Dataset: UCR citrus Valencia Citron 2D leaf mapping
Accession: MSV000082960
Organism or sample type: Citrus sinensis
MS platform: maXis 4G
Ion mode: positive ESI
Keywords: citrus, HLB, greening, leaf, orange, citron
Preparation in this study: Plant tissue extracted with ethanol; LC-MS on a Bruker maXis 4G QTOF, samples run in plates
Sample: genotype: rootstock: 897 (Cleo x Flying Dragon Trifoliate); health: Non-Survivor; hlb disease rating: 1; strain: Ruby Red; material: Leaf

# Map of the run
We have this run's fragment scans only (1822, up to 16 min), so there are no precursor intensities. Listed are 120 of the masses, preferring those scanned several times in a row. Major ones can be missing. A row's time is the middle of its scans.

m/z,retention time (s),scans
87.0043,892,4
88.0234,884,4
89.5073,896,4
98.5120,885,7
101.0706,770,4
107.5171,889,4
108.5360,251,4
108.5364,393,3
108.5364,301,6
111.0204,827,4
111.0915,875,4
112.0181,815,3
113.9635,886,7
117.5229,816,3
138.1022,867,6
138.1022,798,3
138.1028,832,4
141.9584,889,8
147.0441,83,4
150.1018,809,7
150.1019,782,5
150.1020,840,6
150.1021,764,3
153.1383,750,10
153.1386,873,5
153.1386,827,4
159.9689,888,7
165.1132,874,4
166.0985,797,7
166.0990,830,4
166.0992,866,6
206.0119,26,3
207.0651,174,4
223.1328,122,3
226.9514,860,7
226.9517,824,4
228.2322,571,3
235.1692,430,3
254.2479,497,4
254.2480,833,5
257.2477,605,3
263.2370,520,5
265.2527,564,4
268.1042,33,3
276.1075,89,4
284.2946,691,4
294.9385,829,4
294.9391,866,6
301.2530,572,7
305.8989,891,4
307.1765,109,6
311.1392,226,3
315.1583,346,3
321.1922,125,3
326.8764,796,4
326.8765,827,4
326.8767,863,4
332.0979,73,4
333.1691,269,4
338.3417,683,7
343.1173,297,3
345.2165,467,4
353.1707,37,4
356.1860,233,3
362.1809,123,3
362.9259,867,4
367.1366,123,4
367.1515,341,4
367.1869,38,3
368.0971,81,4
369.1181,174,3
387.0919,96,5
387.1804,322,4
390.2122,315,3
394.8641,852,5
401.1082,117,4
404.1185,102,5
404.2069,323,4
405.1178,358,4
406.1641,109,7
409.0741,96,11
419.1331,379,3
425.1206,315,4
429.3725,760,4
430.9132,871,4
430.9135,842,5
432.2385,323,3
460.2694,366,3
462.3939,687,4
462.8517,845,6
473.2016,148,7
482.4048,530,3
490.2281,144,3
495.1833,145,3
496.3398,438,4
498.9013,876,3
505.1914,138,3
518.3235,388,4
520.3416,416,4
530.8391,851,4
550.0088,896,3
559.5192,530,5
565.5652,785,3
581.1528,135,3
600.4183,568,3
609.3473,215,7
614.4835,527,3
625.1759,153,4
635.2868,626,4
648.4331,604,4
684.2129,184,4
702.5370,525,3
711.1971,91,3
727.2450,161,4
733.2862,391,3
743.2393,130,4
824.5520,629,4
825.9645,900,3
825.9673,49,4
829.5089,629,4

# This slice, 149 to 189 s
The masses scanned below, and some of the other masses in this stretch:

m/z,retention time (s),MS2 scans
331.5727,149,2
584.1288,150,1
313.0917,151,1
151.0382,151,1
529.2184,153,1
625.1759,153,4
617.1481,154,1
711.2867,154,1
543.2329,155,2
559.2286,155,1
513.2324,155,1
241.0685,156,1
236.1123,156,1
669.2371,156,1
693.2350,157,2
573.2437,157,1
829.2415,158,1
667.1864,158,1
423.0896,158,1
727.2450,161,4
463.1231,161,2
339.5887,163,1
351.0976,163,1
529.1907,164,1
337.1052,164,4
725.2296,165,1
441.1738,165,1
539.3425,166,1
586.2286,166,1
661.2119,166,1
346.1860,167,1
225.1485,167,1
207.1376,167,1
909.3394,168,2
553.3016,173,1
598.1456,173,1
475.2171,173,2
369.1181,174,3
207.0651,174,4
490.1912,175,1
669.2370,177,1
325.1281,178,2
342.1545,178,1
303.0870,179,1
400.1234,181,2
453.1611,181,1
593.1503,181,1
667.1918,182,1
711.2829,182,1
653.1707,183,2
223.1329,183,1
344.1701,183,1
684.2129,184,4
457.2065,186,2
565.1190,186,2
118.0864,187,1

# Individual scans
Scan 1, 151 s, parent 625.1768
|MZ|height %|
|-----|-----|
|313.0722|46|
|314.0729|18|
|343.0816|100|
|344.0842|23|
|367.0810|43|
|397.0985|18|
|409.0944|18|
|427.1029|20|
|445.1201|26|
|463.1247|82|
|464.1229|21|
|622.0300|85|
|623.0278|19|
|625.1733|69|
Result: Ion formula C28H33O16+; adduct and structure open.

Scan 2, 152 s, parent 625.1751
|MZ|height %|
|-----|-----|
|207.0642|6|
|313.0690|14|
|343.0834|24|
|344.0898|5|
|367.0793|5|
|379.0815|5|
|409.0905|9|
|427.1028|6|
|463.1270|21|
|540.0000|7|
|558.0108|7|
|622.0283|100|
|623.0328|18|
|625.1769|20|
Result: Ion formula C28H33O16+; adduct and structure open. Much of the strong signal is not assigned to this ion.

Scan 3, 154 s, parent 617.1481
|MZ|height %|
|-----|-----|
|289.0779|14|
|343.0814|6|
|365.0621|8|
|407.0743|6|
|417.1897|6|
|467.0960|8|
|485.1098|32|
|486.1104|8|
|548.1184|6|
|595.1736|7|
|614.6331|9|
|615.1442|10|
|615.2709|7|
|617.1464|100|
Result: Best ion formula, uncertain: C27H30NaO15+.

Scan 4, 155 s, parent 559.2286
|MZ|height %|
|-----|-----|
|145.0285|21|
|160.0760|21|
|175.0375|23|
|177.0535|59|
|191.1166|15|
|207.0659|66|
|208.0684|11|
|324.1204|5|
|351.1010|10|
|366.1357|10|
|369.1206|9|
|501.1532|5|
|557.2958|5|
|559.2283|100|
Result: Ion C28H35N2O10+, likely [M+H]+ of C28H34N2O10; structure open. This scan alone may not settle the call. (p = 0.75).
Peaks:
- 559.2283: C28H35N2O10+ precursor
- 369.1206: C20H19NO6+•
- 207.0659: C11H11O4+
- 191.1166: C11H15N2O+
- 177.0535: C10H9O3+
- 160.0760: C10H10NO+
- 145.0285: C9H5O2+
Structure candidates for C28H34N2O10 [M+H]+, most likely first:
- CNCCc1c[nH]c2ccc(OC3OC(COC(=O)C=Cc4cc(OC)c(O)c(OC)c4)C(O)C(O)C3O)cc12 (in silico) 0.12
- none of these 0.88

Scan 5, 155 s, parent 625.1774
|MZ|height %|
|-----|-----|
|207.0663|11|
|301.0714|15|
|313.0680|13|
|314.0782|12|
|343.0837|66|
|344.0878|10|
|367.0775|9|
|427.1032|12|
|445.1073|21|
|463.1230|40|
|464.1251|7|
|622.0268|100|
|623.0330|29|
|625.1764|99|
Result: Ion formula C28H33O16+; adduct and structure open. This scan alone may not settle the call.

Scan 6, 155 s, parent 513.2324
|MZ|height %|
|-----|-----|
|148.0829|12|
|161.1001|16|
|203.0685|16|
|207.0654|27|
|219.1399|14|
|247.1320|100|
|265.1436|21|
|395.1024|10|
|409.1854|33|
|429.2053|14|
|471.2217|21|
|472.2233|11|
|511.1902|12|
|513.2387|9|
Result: Best ion formula, uncertain: C25H37O11+. (p = 0.57).
Peaks:
- 471.2217: C23H35O10+ (loss of C2H2O)
- 409.1854: C21H29O8+ (loss of C4H8O3)
- 265.1436: C15H21O4+
- 247.1320: C15H19O3+
- 207.0654: C11H11O4+

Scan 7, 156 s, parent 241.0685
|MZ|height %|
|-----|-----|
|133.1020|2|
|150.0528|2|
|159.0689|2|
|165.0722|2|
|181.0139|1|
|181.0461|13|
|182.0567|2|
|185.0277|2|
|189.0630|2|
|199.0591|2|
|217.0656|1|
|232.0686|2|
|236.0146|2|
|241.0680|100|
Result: Likely triacetin, CC(=O)OCC(COC(C)=O)OC(C)=O (C9H14O6, [M+Na]+). This scan alone may not settle the call. (p = 0.84).
Peaks:
- 241.0680: C9H14NaO6+ precursor
- 199.0591: C9H11O5+
- 182.0567: C9H10O4+•
- 181.0461: C7H10NaO4+ (loss of C2H4O2)
Structure candidates for C9H14O6 [M+Na]+, most likely first:
- triacetin, CC(=O)OCC(COC(C)=O)OC(C)=O 0.84
- none of these 0.16

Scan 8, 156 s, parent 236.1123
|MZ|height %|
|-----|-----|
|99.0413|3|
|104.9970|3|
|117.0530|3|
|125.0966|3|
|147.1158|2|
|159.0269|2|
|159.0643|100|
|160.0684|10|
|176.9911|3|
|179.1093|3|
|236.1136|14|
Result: Comes out with scan 7, and the two masses fit one molecule, C9H14O6, as [M+Na]+ there and [M+NH4]+ here. Likely triacetin, CC(=O)OCC(COC(C)=O)OC(C)=O (C9H14O6, [M+NH4]+). (p = 0.88).
Peaks:
- 236.1136: C9H18NO6+ precursor
- 159.0643: C7H11O4+ (loss of C2H7NO2)
Structure candidates for C9H14O6 [M+NH4]+, most likely first:
- triacetin, CC(=O)OCC(COC(C)=O)OC(C)=O 0.88
- none of these 0.12

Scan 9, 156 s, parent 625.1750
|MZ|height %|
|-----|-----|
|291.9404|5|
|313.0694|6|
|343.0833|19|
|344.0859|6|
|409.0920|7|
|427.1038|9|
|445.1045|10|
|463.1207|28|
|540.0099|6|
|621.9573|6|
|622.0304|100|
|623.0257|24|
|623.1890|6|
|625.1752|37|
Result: Ion formula C28H33O16+; adduct and structure open. This scan alone may not settle the call. Much of the strong signal is not assigned to this ion.

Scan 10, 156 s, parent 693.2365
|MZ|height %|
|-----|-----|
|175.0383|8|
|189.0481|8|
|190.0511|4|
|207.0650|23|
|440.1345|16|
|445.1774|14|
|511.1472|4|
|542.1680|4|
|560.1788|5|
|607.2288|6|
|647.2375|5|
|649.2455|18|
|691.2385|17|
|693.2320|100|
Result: Best ion formula, uncertain: C31H42NaO16+. This ion alone may not settle the call.

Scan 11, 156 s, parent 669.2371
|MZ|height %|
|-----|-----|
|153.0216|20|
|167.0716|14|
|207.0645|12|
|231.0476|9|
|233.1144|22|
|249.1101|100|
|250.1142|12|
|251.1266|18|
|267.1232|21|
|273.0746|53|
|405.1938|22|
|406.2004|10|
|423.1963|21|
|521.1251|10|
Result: Best ion formula, uncertain: C31H41O16+. This scan alone may not settle the call.

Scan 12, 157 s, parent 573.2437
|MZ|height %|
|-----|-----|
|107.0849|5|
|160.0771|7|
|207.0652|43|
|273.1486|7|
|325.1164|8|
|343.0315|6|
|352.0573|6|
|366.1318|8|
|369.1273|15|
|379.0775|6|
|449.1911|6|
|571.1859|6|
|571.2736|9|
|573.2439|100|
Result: Best ion formula, uncertain: C29H37N2O10+. This scan alone may not settle the call.

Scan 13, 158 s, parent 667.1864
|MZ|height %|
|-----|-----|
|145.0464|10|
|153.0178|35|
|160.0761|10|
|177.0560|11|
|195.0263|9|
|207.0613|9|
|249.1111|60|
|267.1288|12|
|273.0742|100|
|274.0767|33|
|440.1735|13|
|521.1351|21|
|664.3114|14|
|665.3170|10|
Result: Ion formula C30H35O17+; adduct and structure open. This scan alone may not settle the call.

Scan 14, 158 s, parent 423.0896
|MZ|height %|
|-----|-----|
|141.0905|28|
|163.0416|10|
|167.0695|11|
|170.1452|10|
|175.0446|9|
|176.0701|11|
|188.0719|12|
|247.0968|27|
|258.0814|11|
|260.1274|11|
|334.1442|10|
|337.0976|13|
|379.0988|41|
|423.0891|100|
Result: Best ion formula, uncertain: C17H20NaO11+. This scan alone may not settle the call.

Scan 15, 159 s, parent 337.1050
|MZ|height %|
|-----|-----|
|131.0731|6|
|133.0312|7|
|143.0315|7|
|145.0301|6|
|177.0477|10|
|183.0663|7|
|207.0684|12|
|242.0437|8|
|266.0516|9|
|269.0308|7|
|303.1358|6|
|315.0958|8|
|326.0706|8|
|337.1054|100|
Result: Best ion formula, uncertain: C18H18NaO5+. This scan alone may not settle the call.

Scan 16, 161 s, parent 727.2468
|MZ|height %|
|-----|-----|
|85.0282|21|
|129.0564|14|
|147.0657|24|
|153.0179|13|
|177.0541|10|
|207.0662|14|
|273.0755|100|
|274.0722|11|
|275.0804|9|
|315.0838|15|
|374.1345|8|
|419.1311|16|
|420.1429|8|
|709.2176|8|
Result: Ion C33H43O18+, likely [M+H]+ of C33H42O18; structure open. This scan alone may not settle the call. (p = 0.72).
Peaks:
- 273.0755: C15H13O5+
- 177.0541: C10H9O3+
- 153.0179: C7H5O4+
- 147.0657: C6H11O4+
- 85.0282: C4H5O2+
Structure candidates for C33H42O18 [M+H]+, most likely first:
- Naringin 6''-rhamnoside, CC1OC(OCC2OC(Oc3cc(O)c4c(c3)OC(c3ccc(O)cc3)CC4=O)C(OC3OC(C)C(O)C(O)C3O)C(O)C2O)C(O)C(O)C1O 0.17
- none of these 0.83

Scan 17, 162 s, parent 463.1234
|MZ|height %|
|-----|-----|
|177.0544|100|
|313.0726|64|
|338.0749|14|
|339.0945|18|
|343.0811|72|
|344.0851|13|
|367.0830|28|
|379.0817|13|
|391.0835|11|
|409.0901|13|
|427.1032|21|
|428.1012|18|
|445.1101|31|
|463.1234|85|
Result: Ion formula C22H23O11+; adduct and structure open. This scan alone may not settle the call.

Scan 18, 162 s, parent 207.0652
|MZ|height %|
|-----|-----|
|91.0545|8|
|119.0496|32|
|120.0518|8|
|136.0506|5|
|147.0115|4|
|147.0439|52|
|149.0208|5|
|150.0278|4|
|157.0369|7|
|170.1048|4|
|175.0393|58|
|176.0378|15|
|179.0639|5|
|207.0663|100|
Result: [M+H-H2O]+ of C11H12O5; best candidate, uncertain: Sinapic acid, COc1cc(C=CC(=O)O)cc(OC)c1O. This scan alone may not settle the call. (p = 0.61).
Peaks:
- 207.0663: C11H11O4+ precursor
- 175.0393: C10H7O3+ (loss of CH4O)
- 147.0439: C9H7O2+ (loss of C2H4O2)
- 119.0496: C8H7O+ (loss of C3H4O3)
- 91.0545: C7H7+ (loss of C4H4O4)
Structure candidates for C11H12O5 [M+H-H2O]+, most likely first:
- Sinapic acid, COc1cc(C=CC(=O)O)cc(OC)c1O 0.61
- none of these 0.39

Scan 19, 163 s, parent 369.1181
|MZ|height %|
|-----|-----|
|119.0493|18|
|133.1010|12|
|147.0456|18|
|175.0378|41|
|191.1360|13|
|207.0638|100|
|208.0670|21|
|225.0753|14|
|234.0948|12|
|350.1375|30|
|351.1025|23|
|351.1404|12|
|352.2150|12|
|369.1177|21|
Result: Ion C17H21O9+, likely [M+H]+ of C17H20O9; structure open.

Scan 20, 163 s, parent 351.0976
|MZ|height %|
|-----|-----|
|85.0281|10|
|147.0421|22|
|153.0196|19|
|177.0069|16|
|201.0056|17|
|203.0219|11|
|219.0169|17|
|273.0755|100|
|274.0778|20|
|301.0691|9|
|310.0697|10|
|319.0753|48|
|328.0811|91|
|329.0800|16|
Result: Small ions: 85.0281 C4H5O2+.

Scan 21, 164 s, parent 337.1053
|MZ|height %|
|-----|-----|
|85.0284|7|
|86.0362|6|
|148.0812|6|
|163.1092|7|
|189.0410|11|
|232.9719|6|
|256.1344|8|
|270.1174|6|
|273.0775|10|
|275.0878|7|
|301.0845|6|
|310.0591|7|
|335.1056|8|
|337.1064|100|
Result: Neutral losses: 2 H2O to 301.0845. Small ions: 85.0284 C4H5O2+.

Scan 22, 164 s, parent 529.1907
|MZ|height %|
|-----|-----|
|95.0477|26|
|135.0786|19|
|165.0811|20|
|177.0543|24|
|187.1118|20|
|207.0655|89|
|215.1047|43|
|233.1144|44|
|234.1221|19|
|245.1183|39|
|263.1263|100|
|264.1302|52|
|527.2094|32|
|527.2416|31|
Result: Not annotated.

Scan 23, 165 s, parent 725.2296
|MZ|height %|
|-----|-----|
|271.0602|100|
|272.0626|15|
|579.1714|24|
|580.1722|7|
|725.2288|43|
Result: Likely Ligustroflavone, CC1OC(OCC2OC(Oc3cc(O)c4c(=O)cc(-c5ccc(O)cc5)oc4c3)C(OC3OC(C)C(O)C(O)C3O)C(O)C2O)C(O)C(O)C1O or a close isomer (C33H40O18, [M+H]+). (p = 0.84).
Peaks:
- 725.2288: C33H41O18+ precursor
- 579.1714: C27H31O14+ (loss of C6H10O4)
- 271.0602: C15H11O5+
Structure candidates for C33H40O18 [M+H]+, most likely first:
- Ligustroflavone, CC1OC(OCC2OC(Oc3cc(O)c4c(=O)cc(-c5ccc(O)cc5)oc4c3)C(OC3OC(C)C(O)C(O)C3O)C(O)C2O)C(O)C(O)C1O 0.19
- none of these 0.81

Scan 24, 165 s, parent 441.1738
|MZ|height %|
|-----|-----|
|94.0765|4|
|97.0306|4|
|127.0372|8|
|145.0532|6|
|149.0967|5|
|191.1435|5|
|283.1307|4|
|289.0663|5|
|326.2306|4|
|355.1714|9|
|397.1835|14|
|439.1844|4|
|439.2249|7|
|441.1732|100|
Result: Best ion formula, uncertain: C19H30NaO10+. This scan alone may not settle the call.

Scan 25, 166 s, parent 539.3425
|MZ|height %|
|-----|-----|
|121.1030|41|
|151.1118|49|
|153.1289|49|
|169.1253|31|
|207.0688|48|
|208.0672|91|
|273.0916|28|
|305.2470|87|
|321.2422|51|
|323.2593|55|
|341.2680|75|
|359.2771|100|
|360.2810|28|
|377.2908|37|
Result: Small ions: 151.1118 C10H15O+.

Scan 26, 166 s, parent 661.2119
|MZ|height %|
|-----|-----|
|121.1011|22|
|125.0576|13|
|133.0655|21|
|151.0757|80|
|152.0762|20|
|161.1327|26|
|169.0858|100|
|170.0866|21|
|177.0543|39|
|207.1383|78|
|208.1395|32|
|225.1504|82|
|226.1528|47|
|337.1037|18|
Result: Ion C30H38NaO15+, likely [M+Na]+ of C30H38O15; structure open. This scan alone may not settle the call. (p = 0.80).
Peaks:
- 337.1037: C18H18NaO5+
- 207.1383: C13H19O2+
- 177.0543: C10H9O3+
- 169.0858: C9H13O3+
- 161.1327: C12H17+
- 151.0757: C9H11O2+
- 133.0655: C9H9O+
- 125.0576: C5H10NaO2+
- 121.1011: C9H13+

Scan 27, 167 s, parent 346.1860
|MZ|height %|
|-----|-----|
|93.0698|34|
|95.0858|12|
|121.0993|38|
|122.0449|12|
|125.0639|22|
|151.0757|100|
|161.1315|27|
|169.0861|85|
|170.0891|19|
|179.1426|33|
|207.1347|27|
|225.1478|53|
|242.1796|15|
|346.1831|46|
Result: Best ion formula, uncertain: C16H28NO7+. (p = 0.80).
Peaks:
- 346.1831: C16H28NO7+ precursor
- 225.1478: C13H21O3+ (loss of C3H7NO4)
- 179.1426: C12H19O+ (loss of C4H9NO6)
- 169.0861: C9H13O3+ (loss of C7H15NO4)
- 161.1315: C12H17+ (loss of C4H11NO7)
- 151.0757: C9H11O2+ (loss of C7H17NO5)
- 122.0449: C3H8NO4+
- 95.0858: C7H11+
- 93.0698: C7H9+

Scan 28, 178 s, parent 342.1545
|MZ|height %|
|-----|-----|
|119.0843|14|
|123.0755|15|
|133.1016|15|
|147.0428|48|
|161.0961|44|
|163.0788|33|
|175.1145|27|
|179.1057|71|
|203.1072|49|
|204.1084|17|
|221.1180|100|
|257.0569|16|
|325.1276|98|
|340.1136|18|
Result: Ion formula C16H24NO7+; adduct and structure open.

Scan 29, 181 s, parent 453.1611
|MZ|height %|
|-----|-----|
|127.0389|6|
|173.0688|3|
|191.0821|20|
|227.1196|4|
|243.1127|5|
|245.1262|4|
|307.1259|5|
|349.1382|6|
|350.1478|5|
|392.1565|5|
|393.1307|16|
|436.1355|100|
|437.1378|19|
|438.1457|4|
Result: Small ions: 127.0389 C6H7O3+.

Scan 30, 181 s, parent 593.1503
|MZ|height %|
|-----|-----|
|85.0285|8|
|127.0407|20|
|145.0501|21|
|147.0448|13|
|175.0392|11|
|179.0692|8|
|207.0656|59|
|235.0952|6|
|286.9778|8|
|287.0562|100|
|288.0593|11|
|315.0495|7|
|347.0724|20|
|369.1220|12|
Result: Ion C27H29O15+, likely [M+H]+ of C27H28O15; structure open.

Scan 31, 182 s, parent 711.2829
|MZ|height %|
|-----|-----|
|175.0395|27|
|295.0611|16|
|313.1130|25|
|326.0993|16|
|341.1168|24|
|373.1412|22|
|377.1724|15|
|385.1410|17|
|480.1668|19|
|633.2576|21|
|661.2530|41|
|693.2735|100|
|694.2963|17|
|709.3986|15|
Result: Best ion formula, uncertain: C32H48NaO16+. (p = 0.54).
Peaks:
- 693.2735: C32H46NaO15+ (loss of H2O)
- 377.1724: C22H26NaO4+
- 341.1168: C23H17O3+
- 326.0993: C15H18O8+•
- 313.1130: C11H21O10+
- 175.0395: C10H7O3+

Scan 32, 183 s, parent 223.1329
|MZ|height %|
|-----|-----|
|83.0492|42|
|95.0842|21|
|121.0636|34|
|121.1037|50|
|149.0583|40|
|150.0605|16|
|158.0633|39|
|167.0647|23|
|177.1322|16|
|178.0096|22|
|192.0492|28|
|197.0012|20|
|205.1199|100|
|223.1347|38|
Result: Ion formula C13H19O3+; adduct and structure open.

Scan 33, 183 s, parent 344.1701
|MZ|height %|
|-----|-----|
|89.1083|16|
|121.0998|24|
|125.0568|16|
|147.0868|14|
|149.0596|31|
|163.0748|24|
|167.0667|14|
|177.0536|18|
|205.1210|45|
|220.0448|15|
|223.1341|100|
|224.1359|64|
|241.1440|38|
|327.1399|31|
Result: Not annotated.

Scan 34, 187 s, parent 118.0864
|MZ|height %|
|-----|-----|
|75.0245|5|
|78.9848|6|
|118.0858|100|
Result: Ion formula C5H12NO2+; adduct and structure open. This scan alone may not settle the call.

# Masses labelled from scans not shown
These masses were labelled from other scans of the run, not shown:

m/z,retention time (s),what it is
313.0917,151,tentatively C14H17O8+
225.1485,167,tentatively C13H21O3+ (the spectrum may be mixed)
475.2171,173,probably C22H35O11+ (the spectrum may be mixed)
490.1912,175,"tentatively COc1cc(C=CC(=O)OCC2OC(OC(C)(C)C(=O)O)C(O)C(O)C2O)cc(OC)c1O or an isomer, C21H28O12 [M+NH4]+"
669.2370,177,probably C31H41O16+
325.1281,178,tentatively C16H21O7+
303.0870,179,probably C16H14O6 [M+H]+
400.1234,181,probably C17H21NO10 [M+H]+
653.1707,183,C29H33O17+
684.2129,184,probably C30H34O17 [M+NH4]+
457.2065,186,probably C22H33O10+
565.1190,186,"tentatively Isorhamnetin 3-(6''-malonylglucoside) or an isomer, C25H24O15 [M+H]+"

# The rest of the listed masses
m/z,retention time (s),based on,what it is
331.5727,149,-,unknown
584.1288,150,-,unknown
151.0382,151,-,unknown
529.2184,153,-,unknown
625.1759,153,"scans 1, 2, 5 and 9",probably C28H33O16+
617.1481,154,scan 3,tentatively C27H30NaO15+
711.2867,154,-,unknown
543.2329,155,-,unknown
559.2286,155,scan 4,probably C28H34N2O10 [M+H]+
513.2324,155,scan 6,tentatively C25H37O11+
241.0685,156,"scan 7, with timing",probably [M+Na]+ of the molecule that gives 236.1123 (likely triacetin)
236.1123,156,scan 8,"likely triacetin, C9H14O6 [M+NH4]+"
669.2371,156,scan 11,tentatively C31H41O16+
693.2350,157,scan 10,tentatively C31H42NaO16+
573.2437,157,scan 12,tentatively C29H37N2O10+
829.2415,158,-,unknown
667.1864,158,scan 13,probably C30H35O17+
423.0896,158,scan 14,tentatively C17H20NaO11+
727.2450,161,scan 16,probably C33H42O18 [M+H]+
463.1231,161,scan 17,probably C22H23O11+
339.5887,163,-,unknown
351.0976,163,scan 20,unknown
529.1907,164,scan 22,unknown
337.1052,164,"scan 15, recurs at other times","tentatively C18H18NaO5+ (perhaps background, or a peak's tail)"
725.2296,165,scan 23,"likely Ligustroflavone or an isomer, C33H40O18 [M+H]+"
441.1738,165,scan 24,tentatively C19H30NaO10+
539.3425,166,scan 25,unknown
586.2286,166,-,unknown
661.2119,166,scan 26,probably C30H38O15 [M+Na]+
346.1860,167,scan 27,tentatively C16H28NO7+
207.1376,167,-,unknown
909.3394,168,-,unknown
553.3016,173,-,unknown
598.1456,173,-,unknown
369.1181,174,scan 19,probably C17H20O9 [M+H]+
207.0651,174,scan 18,"tentatively Sinapic acid, C11H12O5 [M+H-H2O]+"
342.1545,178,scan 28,probably C16H24NO7+
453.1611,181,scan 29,unknown
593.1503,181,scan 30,probably C27H28O15 [M+H]+
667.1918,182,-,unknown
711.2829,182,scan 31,tentatively C32H48NaO16+
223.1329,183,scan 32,probably C13H19O3+
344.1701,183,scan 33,unknown
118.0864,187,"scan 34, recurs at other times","probably C5H12NO2+ (perhaps background, or a peak's tail)"

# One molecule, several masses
- At 156 s, 2 masses probably come from one molecule, likely triacetin (C9H14O6): 236.1123 [M+NH4]+ and 241.0685 [M+Na]+.